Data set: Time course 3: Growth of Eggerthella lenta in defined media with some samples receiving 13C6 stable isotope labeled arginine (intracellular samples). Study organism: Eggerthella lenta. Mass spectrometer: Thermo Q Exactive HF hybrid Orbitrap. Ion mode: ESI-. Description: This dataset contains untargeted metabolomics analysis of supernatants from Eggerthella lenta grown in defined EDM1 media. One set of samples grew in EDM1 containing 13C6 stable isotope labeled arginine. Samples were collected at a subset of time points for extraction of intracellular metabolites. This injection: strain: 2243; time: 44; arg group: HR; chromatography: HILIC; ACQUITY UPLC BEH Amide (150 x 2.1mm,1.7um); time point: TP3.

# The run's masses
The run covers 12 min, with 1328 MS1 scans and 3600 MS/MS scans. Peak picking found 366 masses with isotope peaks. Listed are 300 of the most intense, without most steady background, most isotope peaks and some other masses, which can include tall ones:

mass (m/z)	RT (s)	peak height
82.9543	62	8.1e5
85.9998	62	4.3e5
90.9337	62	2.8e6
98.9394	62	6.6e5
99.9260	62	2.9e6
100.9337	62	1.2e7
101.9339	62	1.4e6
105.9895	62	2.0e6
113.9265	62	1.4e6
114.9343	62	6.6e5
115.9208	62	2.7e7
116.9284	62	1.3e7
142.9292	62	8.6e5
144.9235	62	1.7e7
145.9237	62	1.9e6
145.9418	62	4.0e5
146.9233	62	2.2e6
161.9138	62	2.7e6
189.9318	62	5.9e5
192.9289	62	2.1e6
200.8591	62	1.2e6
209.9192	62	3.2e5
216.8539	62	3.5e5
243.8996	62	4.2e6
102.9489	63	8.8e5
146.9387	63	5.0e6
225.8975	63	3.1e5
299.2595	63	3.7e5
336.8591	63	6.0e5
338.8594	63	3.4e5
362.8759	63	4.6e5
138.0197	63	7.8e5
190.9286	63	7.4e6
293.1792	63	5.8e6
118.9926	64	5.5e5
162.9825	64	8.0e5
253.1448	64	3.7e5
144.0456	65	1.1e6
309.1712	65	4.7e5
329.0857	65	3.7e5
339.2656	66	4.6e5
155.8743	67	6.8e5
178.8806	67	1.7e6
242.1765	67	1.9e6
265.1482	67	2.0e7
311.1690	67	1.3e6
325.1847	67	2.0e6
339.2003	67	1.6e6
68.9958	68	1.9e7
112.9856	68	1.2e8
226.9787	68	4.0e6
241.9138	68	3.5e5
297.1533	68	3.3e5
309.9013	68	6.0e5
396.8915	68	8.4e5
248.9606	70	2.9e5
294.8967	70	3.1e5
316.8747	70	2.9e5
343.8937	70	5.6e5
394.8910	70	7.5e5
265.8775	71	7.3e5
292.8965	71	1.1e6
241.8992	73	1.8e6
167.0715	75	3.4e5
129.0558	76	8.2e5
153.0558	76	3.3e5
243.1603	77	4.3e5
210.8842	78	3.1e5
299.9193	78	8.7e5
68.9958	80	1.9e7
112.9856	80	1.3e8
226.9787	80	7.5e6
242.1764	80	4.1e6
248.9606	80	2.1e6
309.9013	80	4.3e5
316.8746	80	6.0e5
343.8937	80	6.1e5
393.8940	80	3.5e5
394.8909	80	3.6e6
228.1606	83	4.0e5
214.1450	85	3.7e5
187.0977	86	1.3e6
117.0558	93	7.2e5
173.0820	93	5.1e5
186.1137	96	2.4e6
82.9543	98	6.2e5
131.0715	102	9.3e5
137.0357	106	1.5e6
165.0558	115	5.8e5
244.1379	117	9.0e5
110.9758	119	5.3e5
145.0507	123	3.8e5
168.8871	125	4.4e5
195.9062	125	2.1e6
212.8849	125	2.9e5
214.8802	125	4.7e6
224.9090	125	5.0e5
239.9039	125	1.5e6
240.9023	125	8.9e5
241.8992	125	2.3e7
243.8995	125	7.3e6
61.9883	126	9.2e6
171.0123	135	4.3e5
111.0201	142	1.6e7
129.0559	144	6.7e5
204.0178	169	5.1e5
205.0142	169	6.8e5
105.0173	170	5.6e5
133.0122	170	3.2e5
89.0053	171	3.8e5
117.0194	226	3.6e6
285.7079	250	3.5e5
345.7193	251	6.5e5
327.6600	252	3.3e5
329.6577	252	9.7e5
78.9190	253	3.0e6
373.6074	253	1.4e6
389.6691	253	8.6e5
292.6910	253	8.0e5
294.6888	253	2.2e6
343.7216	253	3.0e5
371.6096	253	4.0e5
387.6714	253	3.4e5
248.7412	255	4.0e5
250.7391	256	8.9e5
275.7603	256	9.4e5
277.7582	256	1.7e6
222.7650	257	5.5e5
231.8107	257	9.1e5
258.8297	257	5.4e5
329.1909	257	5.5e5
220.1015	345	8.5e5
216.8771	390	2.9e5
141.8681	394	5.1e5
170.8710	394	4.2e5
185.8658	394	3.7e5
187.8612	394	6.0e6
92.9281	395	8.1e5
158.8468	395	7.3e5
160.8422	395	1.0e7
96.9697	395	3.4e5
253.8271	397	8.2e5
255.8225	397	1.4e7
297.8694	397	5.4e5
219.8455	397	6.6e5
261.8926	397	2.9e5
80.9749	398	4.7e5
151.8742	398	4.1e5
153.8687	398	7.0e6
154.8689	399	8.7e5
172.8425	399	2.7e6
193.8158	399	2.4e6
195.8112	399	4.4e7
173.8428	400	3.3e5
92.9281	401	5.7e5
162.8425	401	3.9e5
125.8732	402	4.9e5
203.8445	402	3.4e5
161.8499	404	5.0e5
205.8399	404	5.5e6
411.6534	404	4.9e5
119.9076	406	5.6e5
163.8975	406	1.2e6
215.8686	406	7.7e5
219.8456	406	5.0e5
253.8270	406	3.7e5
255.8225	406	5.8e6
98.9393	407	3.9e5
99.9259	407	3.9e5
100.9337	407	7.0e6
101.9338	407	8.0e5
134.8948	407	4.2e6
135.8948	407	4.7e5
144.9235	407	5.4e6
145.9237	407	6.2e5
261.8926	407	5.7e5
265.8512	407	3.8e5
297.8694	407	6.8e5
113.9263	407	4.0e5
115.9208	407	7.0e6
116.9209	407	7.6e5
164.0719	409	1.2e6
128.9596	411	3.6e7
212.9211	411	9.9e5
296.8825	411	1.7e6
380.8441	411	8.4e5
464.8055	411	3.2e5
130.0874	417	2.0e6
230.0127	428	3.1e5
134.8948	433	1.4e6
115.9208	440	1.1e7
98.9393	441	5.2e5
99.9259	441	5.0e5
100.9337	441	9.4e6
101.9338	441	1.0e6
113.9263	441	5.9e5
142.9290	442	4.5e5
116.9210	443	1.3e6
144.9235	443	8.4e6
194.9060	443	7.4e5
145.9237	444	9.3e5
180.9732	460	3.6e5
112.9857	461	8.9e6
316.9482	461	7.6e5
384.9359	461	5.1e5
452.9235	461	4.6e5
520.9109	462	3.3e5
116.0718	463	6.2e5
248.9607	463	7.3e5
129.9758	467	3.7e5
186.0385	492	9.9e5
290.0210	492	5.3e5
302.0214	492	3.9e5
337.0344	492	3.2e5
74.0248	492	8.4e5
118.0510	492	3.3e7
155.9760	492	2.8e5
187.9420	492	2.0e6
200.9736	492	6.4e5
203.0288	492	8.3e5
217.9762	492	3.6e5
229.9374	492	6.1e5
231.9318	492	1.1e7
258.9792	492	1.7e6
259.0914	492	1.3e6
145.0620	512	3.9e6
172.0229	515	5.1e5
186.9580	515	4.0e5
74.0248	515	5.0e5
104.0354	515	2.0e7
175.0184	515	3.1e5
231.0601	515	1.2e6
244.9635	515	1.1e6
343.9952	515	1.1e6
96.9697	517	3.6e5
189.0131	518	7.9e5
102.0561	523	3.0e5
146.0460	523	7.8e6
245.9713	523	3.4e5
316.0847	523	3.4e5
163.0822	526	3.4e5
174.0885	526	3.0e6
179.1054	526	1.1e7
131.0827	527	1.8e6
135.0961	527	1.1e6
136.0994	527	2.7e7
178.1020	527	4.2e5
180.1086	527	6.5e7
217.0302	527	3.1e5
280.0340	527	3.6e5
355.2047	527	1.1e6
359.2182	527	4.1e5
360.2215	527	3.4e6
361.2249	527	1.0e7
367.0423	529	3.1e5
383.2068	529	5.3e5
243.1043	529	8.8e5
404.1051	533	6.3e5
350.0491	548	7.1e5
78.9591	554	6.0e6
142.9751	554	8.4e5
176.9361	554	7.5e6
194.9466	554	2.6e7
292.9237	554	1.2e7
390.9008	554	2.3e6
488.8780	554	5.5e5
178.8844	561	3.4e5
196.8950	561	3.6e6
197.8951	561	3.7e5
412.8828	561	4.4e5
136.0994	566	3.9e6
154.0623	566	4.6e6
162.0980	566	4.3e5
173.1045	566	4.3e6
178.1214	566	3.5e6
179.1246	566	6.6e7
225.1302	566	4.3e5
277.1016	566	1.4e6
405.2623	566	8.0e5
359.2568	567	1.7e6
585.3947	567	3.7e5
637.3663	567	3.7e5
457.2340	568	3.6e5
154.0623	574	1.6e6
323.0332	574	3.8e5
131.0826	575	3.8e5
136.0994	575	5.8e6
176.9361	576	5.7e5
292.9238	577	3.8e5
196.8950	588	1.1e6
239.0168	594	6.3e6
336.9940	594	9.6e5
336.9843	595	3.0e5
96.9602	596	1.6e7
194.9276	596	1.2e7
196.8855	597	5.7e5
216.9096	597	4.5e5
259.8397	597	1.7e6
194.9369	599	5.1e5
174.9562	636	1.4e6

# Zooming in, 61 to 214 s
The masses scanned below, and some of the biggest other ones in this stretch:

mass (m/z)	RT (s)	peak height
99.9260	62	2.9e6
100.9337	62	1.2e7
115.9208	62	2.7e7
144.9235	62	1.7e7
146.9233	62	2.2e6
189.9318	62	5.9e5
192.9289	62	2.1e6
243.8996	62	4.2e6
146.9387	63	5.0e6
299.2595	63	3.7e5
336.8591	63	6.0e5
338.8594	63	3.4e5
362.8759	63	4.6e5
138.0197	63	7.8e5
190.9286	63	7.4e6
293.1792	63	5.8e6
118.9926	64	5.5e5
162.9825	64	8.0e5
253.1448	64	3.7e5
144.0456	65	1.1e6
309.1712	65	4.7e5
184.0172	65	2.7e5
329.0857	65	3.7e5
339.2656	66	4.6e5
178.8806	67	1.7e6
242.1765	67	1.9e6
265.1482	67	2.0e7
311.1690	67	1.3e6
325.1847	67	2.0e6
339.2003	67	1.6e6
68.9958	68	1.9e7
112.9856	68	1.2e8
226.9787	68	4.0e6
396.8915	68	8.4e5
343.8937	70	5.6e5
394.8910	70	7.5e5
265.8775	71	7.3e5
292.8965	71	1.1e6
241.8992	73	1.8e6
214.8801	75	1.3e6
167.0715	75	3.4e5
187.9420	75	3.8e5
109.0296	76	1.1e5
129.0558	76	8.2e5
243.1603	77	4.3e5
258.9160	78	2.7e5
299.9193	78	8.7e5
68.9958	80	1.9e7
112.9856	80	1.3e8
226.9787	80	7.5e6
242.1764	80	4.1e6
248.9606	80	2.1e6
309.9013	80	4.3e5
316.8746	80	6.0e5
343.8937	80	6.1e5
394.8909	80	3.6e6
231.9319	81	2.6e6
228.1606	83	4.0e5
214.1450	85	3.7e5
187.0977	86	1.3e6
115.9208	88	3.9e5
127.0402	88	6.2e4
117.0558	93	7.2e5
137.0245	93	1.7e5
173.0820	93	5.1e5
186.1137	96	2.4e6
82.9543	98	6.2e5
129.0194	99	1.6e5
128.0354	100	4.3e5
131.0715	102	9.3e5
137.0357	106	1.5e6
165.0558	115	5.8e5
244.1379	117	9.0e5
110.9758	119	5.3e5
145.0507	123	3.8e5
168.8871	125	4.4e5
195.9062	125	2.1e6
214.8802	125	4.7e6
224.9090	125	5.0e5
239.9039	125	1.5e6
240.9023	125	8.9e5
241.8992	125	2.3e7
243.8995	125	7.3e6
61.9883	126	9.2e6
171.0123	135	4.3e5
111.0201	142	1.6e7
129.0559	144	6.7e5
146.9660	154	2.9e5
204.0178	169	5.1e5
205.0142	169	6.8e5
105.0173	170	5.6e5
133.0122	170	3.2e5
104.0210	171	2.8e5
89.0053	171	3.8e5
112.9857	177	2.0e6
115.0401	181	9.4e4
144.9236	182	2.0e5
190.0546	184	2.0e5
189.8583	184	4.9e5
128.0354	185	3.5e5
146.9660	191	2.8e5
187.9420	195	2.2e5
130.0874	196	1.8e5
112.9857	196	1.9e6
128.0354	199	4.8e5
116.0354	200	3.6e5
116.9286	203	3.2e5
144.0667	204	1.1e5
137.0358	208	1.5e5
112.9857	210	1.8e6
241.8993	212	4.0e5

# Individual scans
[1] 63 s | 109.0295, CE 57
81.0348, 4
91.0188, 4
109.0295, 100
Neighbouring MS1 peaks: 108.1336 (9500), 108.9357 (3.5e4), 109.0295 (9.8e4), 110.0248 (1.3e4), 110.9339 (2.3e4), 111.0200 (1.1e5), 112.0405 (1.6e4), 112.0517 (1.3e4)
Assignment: [M-H]- of C6H6O2, probably Catechol, Oc1ccccc1O. Class: Phenols.
Peak assignments:
  m/z 81.0348 C5H5O- (CO lost)
  m/z 109.0295 C6H5O2- (precursor)
Chance of each structure for C6H6O2 [M-H]-:
  Catechol, Oc1ccccc1O 0.80
  2-Cyclohexene-1,4-dione, O=C1C=CC(=O)CC1 0.09
  none of these 0.11

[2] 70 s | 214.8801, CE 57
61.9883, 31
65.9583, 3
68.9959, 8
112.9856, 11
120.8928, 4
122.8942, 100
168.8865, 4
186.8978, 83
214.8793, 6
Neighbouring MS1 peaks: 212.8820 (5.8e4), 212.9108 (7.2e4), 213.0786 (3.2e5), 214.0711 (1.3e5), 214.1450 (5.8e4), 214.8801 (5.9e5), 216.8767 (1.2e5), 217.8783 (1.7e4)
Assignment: Reads as inorganic or metal-containing ion.

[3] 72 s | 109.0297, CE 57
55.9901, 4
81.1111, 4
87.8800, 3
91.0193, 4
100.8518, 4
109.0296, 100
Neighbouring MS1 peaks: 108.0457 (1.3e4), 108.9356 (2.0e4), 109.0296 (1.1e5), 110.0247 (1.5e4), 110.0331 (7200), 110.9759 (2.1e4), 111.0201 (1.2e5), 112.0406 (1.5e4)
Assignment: Likely formula C6H6O2 ([M-H]-, ion C6H5O2-).

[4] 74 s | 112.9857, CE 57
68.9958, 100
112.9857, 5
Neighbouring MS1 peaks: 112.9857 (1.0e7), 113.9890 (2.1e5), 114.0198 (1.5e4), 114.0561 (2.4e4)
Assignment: [M-H]- of C2HF3O2, probably Trifluoroacetic acid, O=C(O)C(F)(F)F. Class: Carboxylic acids and derivatives. This scan alone may not settle the call.
Peak assignments:
  m/z 68.9958 CF3- (CO2 lost)
  m/z 112.9857 C2F3O2- (precursor)
Chance of each structure for C2HF3O2 [M-H]-:
  Trifluoroacetic acid, O=C(O)C(F)(F)F 0.72
  none of these 0.28

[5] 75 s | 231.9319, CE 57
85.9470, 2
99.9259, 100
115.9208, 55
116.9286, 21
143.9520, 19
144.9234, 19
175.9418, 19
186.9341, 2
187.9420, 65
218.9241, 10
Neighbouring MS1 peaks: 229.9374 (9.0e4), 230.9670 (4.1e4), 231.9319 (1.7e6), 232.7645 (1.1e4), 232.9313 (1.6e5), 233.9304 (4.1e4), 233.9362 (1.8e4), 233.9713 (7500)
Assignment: Reads as inorganic or metal-containing ion.

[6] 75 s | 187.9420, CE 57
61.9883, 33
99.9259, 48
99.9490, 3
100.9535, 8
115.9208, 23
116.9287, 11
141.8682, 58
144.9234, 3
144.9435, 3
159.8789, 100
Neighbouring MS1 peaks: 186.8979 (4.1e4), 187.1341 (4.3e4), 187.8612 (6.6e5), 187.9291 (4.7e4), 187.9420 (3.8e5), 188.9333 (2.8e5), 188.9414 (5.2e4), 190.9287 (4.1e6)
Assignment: Reads as inorganic or metal-containing ion. The spectrum may be mixed.

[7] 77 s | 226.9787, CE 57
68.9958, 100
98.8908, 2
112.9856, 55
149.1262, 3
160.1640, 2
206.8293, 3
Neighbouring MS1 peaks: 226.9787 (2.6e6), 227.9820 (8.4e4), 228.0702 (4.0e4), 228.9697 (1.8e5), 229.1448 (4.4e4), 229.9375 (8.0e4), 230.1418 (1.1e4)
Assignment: Comes out with scan 4, and together they fit one molecule, C2HF3O2, as [M-H]- there and [2M-H]- here. The ion is then C4HF6O4-.
Peak assignments:
  m/z 68.9958 CF3- (C3HF3O4 lost)
  m/z 112.9856 C2F3O2- (C2HF3O2 lost)

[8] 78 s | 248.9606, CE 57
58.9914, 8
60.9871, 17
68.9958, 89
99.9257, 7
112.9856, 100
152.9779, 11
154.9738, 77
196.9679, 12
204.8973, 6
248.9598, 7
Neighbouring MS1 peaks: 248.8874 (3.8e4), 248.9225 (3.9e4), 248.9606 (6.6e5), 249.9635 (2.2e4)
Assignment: Elutes with scan 4, and together they fit one molecule, C2HF3O2, as [M-H]- there and [2M+Na-2H]- here. Going by this scan only: Reads as inorganic or metal-containing ion.

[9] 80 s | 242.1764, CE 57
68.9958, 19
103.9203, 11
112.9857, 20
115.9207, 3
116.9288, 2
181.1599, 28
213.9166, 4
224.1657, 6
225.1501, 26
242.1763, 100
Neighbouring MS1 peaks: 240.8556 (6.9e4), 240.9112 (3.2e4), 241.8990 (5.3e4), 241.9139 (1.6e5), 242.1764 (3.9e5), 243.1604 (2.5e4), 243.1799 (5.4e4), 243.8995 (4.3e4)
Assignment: Likely formula C13H25NO3 ([M-H]-, ion C13H24NO3-). Class: Fatty Acyls.
Peak assignments:
  m/z 181.1599 C12H21O- (CH3NO2 lost)
  m/z 224.1657 C13H22NO2- (H2O lost)
  m/z 225.1501 C13H21O3- (NH3 lost)
  m/z 242.1763 C13H24NO3- (precursor)
Chance of each structure for C13H25NO3 [M-H]-:
  13-amino-13-oxotridecanoic acid, NC(=O)CCCCCCCCCCCC(=O)O (in silico) 0.19
  none of these 0.81

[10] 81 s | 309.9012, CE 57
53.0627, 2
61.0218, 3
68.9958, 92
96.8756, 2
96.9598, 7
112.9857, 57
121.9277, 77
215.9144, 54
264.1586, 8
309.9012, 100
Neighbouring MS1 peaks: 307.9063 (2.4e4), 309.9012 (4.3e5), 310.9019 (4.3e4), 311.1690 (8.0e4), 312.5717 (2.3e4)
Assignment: Reads as inorganic or metal-containing ion.

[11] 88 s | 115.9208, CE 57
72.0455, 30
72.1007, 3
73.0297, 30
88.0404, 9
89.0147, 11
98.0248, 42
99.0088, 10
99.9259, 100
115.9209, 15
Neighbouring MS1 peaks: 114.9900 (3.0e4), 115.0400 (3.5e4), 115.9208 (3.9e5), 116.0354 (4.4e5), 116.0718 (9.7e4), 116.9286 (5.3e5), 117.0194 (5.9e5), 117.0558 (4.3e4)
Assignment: No confident formula. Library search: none. The spectrum may be mixed.

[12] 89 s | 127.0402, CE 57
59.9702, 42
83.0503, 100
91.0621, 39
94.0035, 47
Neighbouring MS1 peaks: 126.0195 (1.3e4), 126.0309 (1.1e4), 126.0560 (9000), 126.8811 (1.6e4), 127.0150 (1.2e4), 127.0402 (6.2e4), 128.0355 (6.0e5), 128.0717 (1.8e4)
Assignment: Ion formula C6H7O3-; adduct and structure open.

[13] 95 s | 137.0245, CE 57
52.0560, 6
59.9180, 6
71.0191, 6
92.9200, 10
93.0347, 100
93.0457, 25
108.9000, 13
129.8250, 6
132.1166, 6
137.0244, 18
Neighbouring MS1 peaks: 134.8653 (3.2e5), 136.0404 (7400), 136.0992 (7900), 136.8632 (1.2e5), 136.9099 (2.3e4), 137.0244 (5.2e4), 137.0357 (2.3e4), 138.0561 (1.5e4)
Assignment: Ion formula C7H5O3-; adduct and structure open.
Peak assignments:
  m/z 93.0347 C6H5O- (CO2 lost)
  m/z 137.0244 C7H5O3- (precursor)

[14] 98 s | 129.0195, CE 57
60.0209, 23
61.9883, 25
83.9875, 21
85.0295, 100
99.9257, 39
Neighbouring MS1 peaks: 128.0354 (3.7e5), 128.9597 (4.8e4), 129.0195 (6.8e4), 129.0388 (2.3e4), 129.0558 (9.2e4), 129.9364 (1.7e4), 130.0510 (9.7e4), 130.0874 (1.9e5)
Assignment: Ion formula C5H5O4-; adduct and structure open.
Peak assignments:
  m/z 85.0295 C4H5O2- (CO2 lost)

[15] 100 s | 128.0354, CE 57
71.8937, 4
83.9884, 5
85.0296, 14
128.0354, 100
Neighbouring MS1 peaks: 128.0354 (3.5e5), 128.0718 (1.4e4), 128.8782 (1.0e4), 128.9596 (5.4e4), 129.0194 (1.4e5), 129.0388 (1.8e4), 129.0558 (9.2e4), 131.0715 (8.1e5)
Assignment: Ion formula C5H6NO3-; adduct and structure open.
Peak assignments:
  m/z 85.0296 C4H5O2- (HNCO lost)
  m/z 128.0354 C5H6NO3- (precursor)

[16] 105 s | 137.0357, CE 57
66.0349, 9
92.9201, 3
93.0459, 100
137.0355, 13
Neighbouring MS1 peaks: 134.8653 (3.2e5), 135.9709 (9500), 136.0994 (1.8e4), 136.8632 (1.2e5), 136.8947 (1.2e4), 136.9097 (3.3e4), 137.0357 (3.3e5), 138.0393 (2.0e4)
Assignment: Likely formula C6H6N2O2 ([M-H]-, ion C6H5N2O2-).
Peak assignments:
  m/z 66.0349 C4H4N- (C2HNO2 lost)
  m/z 93.0459 C5H5N2- (CO2 lost)
  m/z 137.0355 C6H5N2O2- (precursor)
Chance of each structure for C6H6N2O2 [M-H]-:
  Urocanic acid, O=C(O)C=Cc1cnc[nH]1 0.14
  2-aminonicotinic acid, Nc1ncccc1C(=O)O 0.06
  2-(2H-pyrimidin-5-ylidene)acetic acid, O=C(O)C=C1C=NCN=C1 0.05
  1H-1,4-diazepine-2-carboxylic acid, O=C(O)C1=CN=CC=CN1 0.04
  none of these 0.71

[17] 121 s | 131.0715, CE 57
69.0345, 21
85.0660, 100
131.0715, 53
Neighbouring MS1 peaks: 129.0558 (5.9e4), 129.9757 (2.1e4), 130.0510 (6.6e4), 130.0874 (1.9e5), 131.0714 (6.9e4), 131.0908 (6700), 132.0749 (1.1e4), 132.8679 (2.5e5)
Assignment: Ion formula C6H11O3-; adduct and structure open. Class: Fatty Acyls.
Peak assignments:
  m/z 69.0345 C4H5O- (C2H6O2 lost)
  m/z 85.0660 C5H9O- (CH2O2 lost)
  m/z 131.0715 C6H11O3- (precursor)

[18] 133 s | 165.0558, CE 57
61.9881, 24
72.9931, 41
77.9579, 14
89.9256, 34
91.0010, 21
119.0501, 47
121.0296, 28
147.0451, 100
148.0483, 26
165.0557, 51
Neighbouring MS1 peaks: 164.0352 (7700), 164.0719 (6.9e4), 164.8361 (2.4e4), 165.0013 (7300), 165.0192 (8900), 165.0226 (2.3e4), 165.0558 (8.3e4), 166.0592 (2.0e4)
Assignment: Ion formula C9H9O3-; adduct and structure open.
Peak assignments:
  m/z 72.9931 C2HO3- (C7H8 lost)
  m/z 119.0501 C8H7O- (CH2O2 lost)
  m/z 121.0296 C7H5O2- (C2H4O lost)
  m/z 147.0451 C9H7O2- (H2O lost)
  m/z 165.0557 C9H9O3- (precursor)

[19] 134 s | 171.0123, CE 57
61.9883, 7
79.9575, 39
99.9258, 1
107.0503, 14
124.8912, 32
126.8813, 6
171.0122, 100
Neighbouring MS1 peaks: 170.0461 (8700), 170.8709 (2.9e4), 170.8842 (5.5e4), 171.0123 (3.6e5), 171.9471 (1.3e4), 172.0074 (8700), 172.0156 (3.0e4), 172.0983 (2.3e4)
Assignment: Ion formula C7H7O3S-; adduct and structure open. Class: Benzene and substituted derivatives.
Peak assignments:
  m/z 107.0503 C7H7O- (O2S lost)
  m/z 171.0122 C7H7O3S- (precursor)

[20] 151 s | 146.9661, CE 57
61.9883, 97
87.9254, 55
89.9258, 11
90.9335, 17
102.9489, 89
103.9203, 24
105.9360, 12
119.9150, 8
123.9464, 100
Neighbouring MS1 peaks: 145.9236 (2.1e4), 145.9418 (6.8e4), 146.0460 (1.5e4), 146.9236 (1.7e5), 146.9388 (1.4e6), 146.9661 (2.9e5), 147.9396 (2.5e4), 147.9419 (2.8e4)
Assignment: Reads as inorganic or metal-containing ion. The spectrum may be mixed.

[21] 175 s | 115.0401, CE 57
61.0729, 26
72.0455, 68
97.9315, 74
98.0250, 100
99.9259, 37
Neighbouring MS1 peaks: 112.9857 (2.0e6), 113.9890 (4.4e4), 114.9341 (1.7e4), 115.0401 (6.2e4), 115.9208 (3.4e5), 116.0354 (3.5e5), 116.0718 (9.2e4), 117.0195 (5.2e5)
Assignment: Likely formula C5H8O3 ([M-H]-, ion C5H7O3-). Much of the strong signal is not assigned to this ion.

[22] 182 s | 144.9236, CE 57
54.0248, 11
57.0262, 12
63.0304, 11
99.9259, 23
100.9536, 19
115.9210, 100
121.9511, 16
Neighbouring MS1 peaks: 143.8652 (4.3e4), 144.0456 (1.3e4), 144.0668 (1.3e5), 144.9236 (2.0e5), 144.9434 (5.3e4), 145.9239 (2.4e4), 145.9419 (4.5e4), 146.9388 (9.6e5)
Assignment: Reads as inorganic or metal-containing ion.

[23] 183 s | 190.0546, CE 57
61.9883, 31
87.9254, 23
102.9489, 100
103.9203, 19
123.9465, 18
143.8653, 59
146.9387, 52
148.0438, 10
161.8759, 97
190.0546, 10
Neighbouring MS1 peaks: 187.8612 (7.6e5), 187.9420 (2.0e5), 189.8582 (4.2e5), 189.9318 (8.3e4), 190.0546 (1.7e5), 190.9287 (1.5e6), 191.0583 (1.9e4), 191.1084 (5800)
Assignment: Ion formula C7H12NO3S-; adduct and structure open. Much of the strong signal is not assigned to this ion. The spectrum may be mixed.

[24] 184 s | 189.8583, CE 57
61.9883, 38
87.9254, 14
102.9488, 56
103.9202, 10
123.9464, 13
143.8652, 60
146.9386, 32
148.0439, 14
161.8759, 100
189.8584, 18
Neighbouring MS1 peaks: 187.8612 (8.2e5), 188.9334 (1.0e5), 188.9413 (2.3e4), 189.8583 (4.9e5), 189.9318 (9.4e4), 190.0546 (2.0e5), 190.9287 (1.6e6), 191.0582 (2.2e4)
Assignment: Reads as inorganic or metal-containing ion.

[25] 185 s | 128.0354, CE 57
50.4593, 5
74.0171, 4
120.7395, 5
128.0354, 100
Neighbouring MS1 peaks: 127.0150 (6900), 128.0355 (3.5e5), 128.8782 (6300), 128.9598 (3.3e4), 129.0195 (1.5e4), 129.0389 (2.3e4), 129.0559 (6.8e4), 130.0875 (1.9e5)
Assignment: Ion formula C5H6NO3-; adduct and structure open. This scan alone may not settle the call.

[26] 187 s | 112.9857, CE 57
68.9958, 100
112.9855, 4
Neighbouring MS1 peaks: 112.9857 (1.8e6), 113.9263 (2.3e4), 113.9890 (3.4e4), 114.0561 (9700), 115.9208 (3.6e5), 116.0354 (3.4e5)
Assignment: [M-H]- of C2HF3O2, probably Trifluoroacetic acid, O=C(O)C(F)(F)F. This scan alone may not settle the call.
Peak assignments:
  m/z 68.9958 CF3- (CO2 lost)
  m/z 112.9855 C2F3O2- (precursor)
Chance of each structure for C2HF3O2 [M-H]-:
  Trifluoroacetic acid, O=C(O)C(F)(F)F 0.76
  none of these 0.24

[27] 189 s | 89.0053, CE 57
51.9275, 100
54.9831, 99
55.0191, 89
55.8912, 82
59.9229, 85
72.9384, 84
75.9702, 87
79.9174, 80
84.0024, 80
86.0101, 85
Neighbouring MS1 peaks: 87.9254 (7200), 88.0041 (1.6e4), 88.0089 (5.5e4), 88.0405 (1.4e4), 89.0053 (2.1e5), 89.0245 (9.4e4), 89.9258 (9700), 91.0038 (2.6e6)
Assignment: Reads as inorganic or metal-containing ion.

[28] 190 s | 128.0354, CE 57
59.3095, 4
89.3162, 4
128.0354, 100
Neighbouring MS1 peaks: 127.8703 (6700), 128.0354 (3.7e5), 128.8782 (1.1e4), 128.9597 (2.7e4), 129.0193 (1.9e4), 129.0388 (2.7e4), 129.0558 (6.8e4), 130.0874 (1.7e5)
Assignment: Ion formula C5H6NO3-; adduct and structure open. This scan alone may not settle the call.

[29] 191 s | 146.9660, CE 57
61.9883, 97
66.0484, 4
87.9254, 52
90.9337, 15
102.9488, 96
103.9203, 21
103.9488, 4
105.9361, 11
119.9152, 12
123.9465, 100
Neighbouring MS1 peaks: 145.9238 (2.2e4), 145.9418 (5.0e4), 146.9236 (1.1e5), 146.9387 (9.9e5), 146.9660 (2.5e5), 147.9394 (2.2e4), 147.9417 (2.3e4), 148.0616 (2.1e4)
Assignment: Reads as inorganic or metal-containing ion. The spectrum may be mixed.

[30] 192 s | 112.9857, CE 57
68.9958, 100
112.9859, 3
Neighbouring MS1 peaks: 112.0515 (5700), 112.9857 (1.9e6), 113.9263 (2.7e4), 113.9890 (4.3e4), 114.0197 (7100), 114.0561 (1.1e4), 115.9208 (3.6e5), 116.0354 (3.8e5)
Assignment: [M-H]- of C2HF3O2, probably Trifluoroacetic acid, O=C(O)C(F)(F)F. This scan alone may not settle the call.
Peak assignments:
  m/z 68.9958 CF3- (CO2 lost)
  m/z 112.9859 C2F3O2- (precursor)
Chance of each structure for C2HF3O2 [M-H]-:
  Trifluoroacetic acid, O=C(O)C(F)(F)F 0.76
  none of these 0.24

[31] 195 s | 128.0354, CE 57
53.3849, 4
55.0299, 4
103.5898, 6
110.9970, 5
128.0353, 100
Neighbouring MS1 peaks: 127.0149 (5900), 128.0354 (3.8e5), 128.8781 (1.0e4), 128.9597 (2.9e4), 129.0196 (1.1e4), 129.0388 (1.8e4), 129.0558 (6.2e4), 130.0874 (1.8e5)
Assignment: Ion formula C5H6NO3-; adduct and structure open. This scan alone may not settle the call.

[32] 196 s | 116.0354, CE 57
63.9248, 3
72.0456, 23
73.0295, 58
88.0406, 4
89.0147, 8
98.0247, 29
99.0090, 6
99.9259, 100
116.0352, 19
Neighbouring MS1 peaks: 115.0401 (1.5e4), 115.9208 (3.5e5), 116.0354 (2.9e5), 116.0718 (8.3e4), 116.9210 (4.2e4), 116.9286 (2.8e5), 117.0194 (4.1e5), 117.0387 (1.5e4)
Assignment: Ion formula C4H6NO3-; adduct and structure open. The spectrum may be mixed.
Peak assignments:
  m/z 72.0456 C3H6NO- (CO2 lost)
  m/z 73.0295 C3H5O2- (HNCO lost)
  m/z 88.0406 C3H6NO2- (CO lost)
  m/z 98.0247 C4H4NO2- (H2O lost)
  m/z 99.0090 C4H3O3- (NH3 lost)
  m/z 116.0352 C4H6NO3- (precursor)

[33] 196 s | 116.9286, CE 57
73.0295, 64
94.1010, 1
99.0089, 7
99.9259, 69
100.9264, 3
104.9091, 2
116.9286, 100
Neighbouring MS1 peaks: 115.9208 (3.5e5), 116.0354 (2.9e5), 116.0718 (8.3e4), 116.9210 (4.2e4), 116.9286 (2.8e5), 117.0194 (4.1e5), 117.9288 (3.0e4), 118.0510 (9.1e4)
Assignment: No confident formula. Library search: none. The spectrum may be mixed.

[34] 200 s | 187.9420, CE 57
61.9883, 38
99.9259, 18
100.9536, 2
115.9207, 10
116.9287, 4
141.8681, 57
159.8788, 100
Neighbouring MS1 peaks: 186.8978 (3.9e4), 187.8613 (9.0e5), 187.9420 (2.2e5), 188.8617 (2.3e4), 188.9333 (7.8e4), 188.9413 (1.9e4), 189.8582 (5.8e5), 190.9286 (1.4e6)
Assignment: Reads as inorganic or metal-containing ion. The spectrum may be mixed.

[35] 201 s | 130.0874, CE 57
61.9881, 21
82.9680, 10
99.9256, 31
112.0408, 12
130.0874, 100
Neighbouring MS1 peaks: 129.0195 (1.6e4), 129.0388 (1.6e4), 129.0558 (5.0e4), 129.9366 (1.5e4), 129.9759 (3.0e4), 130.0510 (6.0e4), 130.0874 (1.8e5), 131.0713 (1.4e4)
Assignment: Best ion formula, uncertain: C6H12NO2-. This scan alone may not settle the call.

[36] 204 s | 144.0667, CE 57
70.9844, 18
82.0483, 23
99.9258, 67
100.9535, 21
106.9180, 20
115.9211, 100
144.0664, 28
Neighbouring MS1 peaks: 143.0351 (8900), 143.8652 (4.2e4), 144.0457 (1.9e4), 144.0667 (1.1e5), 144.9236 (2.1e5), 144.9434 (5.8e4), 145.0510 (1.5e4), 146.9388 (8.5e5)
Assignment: Best ion formula, uncertain: C6H10NO3-. This scan alone may not settle the call. Much of the strong signal is not assigned to this ion.

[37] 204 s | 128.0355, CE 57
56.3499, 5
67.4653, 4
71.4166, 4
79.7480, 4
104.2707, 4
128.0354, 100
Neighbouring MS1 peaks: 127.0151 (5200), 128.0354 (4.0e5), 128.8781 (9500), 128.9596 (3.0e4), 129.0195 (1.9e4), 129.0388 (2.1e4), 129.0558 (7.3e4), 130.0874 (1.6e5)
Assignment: Ion formula C5H6NO3-; adduct and structure open. This scan alone may not settle the call.

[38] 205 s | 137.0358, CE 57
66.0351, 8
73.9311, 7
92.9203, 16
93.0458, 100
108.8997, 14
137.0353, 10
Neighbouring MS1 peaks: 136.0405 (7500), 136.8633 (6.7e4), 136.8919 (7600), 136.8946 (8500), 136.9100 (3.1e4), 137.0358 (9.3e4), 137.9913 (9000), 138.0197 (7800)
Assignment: Likely formula C6H6N2O2 ([M-H]-, ion C6H5N2O2-).
Peak assignments:
  m/z 66.0351 C4H4N- (C2HNO2 lost)
  m/z 93.0458 C5H5N2- (CO2 lost)
  m/z 137.0353 C6H5N2O2- (precursor)

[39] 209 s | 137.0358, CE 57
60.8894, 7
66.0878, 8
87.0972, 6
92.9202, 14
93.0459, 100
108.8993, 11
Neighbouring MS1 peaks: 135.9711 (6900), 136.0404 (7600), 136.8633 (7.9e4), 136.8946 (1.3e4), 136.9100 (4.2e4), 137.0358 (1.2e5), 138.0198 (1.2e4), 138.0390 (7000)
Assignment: Likely formula C6H6N2O2 ([M-H]-, ion C6H5N2O2-). This scan alone may not settle the call. The spectrum may be mixed.
Peak assignments:
  m/z 93.0459 C5H5N2- (CO2 lost)
Chance of each structure for C6H6N2O2 [M-H]-:
  2-aminonicotinic acid, Nc1ncccc1C(=O)O 0.26
  Urocanic acid, O=C(O)C=Cc1cnc[nH]1 0.04
  4-aminonicotinic acid, Nc1ccncc1C(=O)O 0.03
  none of these 0.67

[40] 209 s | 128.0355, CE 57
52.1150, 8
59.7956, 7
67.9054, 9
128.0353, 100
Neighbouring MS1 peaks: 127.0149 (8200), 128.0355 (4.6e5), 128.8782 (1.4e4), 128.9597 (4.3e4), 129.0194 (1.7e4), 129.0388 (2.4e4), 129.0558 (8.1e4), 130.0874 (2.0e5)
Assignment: Best ion formula, uncertain: C5H6NO3-. This scan alone may not settle the call.

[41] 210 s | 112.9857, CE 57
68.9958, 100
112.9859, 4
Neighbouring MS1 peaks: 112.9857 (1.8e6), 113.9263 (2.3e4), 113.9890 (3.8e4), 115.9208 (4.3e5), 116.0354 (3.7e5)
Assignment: [M-H]- of C2HF3O2; best candidate, uncertain: Trifluoroacetic acid, O=C(O)C(F)(F)F. Class: Carboxylic acids and derivatives. This scan alone may not settle the call.
Peak assignments:
  m/z 68.9958 CF3- (CO2 lost)
  m/z 112.9859 C2F3O2- (precursor)
Chance of each structure for C2HF3O2 [M-H]-:
  Trifluoroacetic acid, O=C(O)C(F)(F)F 0.65
  2,2-difluoro-2-hydroxyacetyl fluoride, O=C(F)C(O)(F)F 0.03
  none of these 0.32

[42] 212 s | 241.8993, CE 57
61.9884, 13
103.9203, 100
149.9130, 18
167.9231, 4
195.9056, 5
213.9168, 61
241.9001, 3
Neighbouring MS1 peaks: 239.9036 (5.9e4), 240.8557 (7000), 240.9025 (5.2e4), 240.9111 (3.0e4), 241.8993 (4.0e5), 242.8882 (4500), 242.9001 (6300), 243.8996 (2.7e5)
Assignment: Reads as inorganic or metal-containing ion.

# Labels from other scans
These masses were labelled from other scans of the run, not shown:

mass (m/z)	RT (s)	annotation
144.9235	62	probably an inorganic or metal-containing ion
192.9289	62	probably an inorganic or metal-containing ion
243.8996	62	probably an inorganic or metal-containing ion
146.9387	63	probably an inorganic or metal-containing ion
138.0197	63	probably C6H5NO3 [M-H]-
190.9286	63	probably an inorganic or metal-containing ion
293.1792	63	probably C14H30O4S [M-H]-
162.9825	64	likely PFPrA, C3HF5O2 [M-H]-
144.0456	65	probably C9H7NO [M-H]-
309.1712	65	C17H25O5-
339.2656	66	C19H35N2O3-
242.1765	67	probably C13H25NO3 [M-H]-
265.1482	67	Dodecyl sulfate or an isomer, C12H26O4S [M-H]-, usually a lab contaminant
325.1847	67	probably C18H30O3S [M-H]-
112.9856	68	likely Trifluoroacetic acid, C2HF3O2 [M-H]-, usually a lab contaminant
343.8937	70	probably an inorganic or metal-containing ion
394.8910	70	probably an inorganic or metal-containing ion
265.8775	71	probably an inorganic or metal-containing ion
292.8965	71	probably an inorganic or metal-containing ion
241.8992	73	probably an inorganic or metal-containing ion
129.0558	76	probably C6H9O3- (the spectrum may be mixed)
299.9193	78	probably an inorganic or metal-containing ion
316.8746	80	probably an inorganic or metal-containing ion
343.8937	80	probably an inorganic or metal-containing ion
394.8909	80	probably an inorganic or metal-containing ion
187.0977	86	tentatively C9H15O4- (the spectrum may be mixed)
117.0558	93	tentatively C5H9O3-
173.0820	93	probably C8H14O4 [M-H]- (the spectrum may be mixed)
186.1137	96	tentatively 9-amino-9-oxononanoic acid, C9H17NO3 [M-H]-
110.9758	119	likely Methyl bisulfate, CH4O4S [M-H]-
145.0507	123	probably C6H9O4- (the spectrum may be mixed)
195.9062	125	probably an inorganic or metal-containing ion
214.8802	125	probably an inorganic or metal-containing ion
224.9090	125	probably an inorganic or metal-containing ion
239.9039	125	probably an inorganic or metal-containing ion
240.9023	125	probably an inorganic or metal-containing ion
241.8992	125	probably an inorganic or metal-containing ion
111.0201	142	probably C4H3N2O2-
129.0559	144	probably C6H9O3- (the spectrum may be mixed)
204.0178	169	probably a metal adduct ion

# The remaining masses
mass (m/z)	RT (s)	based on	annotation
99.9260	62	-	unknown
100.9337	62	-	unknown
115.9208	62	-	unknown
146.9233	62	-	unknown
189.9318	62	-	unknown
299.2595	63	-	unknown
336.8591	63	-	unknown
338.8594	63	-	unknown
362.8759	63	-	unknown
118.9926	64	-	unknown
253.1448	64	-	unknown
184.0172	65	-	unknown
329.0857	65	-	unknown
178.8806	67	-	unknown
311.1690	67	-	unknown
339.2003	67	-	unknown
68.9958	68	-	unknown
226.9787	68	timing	probably [2M-H]- of the molecule that gives 112.9856 (likely Trifluoroacetic acid), usually a lab contaminant
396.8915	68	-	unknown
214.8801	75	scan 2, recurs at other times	probably an inorganic or metal-containing ion (perhaps background, or a peak's tail)
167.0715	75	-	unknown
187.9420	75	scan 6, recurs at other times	probably an inorganic or metal-containing ion (perhaps background, or a peak's tail)
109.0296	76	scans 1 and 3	likely Catechol, C6H6O2 [M-H]-
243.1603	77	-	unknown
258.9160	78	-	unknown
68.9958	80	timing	probably an in-source fragment of the molecule that gives 112.9856 (likely Trifluoroacetic acid), usually a lab contaminant
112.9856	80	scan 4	likely Trifluoroacetic acid, C2HF3O2 [M-H]-, usually a lab contaminant
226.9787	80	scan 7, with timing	probably [2M-H]- of the molecule that gives 112.9856 (likely Trifluoroacetic acid), usually a lab contaminant
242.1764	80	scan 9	probably C13H25NO3 [M-H]-
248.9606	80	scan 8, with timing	probably [2M+Na-2H]- of the molecule that gives 112.9856 (likely Trifluoroacetic acid), usually a lab contaminant
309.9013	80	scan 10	probably an inorganic or metal-containing ion
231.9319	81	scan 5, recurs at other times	probably an inorganic or metal-containing ion (perhaps background, or a peak's tail)
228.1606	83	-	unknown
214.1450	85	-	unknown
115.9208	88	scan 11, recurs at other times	unknown (perhaps background, or a peak's tail)
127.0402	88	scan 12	probably C6H7O3-
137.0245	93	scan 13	C7H5O3-
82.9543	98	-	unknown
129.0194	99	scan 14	C5H5O4-
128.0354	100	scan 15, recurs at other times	C5H6NO3- (perhaps background, or a peak's tail)
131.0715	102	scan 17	C6H11O3-
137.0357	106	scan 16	probably C6H6N2O2 [M-H]-
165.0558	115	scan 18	C9H9O3-
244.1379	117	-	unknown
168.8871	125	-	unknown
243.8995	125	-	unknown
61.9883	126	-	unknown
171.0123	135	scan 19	C7H7O3S-
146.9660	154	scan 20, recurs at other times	probably an inorganic or metal-containing ion (perhaps background, or a peak's tail)
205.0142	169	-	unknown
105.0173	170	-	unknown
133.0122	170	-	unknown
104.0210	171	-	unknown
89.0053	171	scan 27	probably an inorganic or metal-containing ion
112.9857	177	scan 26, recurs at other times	likely Trifluoroacetic acid, C2HF3O2 [M-H]-, usually a lab contaminant (perhaps background, or a peak's tail)
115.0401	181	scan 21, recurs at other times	probably C5H8O3 [M-H]- (the spectrum may be mixed) (perhaps background, or a peak's tail)
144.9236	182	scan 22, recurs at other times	probably an inorganic or metal-containing ion (perhaps background, or a peak's tail)
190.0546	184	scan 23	probably C7H12NO3S- (the spectrum may be mixed)
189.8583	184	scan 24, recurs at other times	probably an inorganic or metal-containing ion (perhaps background, or a peak's tail)
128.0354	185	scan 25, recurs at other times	probably C5H6NO3- (perhaps background, or a peak's tail)
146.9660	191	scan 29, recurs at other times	probably an inorganic or metal-containing ion (perhaps background, or a peak's tail)
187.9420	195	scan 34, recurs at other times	probably an inorganic or metal-containing ion (perhaps background, or a peak's tail)
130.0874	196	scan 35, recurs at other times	tentatively C6H12NO2- (perhaps background, or a peak's tail)
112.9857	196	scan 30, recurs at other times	likely Trifluoroacetic acid, C2HF3O2 [M-H]-, usually a lab contaminant (perhaps background, or a peak's tail)
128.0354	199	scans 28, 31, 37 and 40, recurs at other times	probably C5H6NO3- (perhaps background, or a peak's tail)
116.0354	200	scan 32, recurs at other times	C4H6NO3- (the spectrum may be mixed) (perhaps background, or a peak's tail)
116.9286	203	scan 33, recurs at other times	unknown (perhaps background, or a peak's tail)
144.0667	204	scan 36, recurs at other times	tentatively C6H10NO3- (the spectrum may be mixed) (perhaps background, or a peak's tail)
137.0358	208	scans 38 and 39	probably C6H6N2O2 [M-H]-
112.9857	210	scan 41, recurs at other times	tentatively Trifluoroacetic acid, C2HF3O2 [M-H]-, usually a lab contaminant (perhaps background, or a peak's tail)
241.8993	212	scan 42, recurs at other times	probably an inorganic or metal-containing ion (perhaps background, or a peak's tail)

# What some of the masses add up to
- At 68 s, 2 masses probably come from one molecule, likely Trifluoroacetic acid (C2HF3O2), usually a lab contaminant: 112.9856 [M-H]- and 226.9787 [2M-H]-.
- At 80 s, 4 masses probably come from one molecule, likely Trifluoroacetic acid (C2HF3O2), usually a lab contaminant: 112.9856 [M-H]-, 226.9787 [2M-H]-, 248.9606 [2M+Na-2H]- and 68.9958 fragment.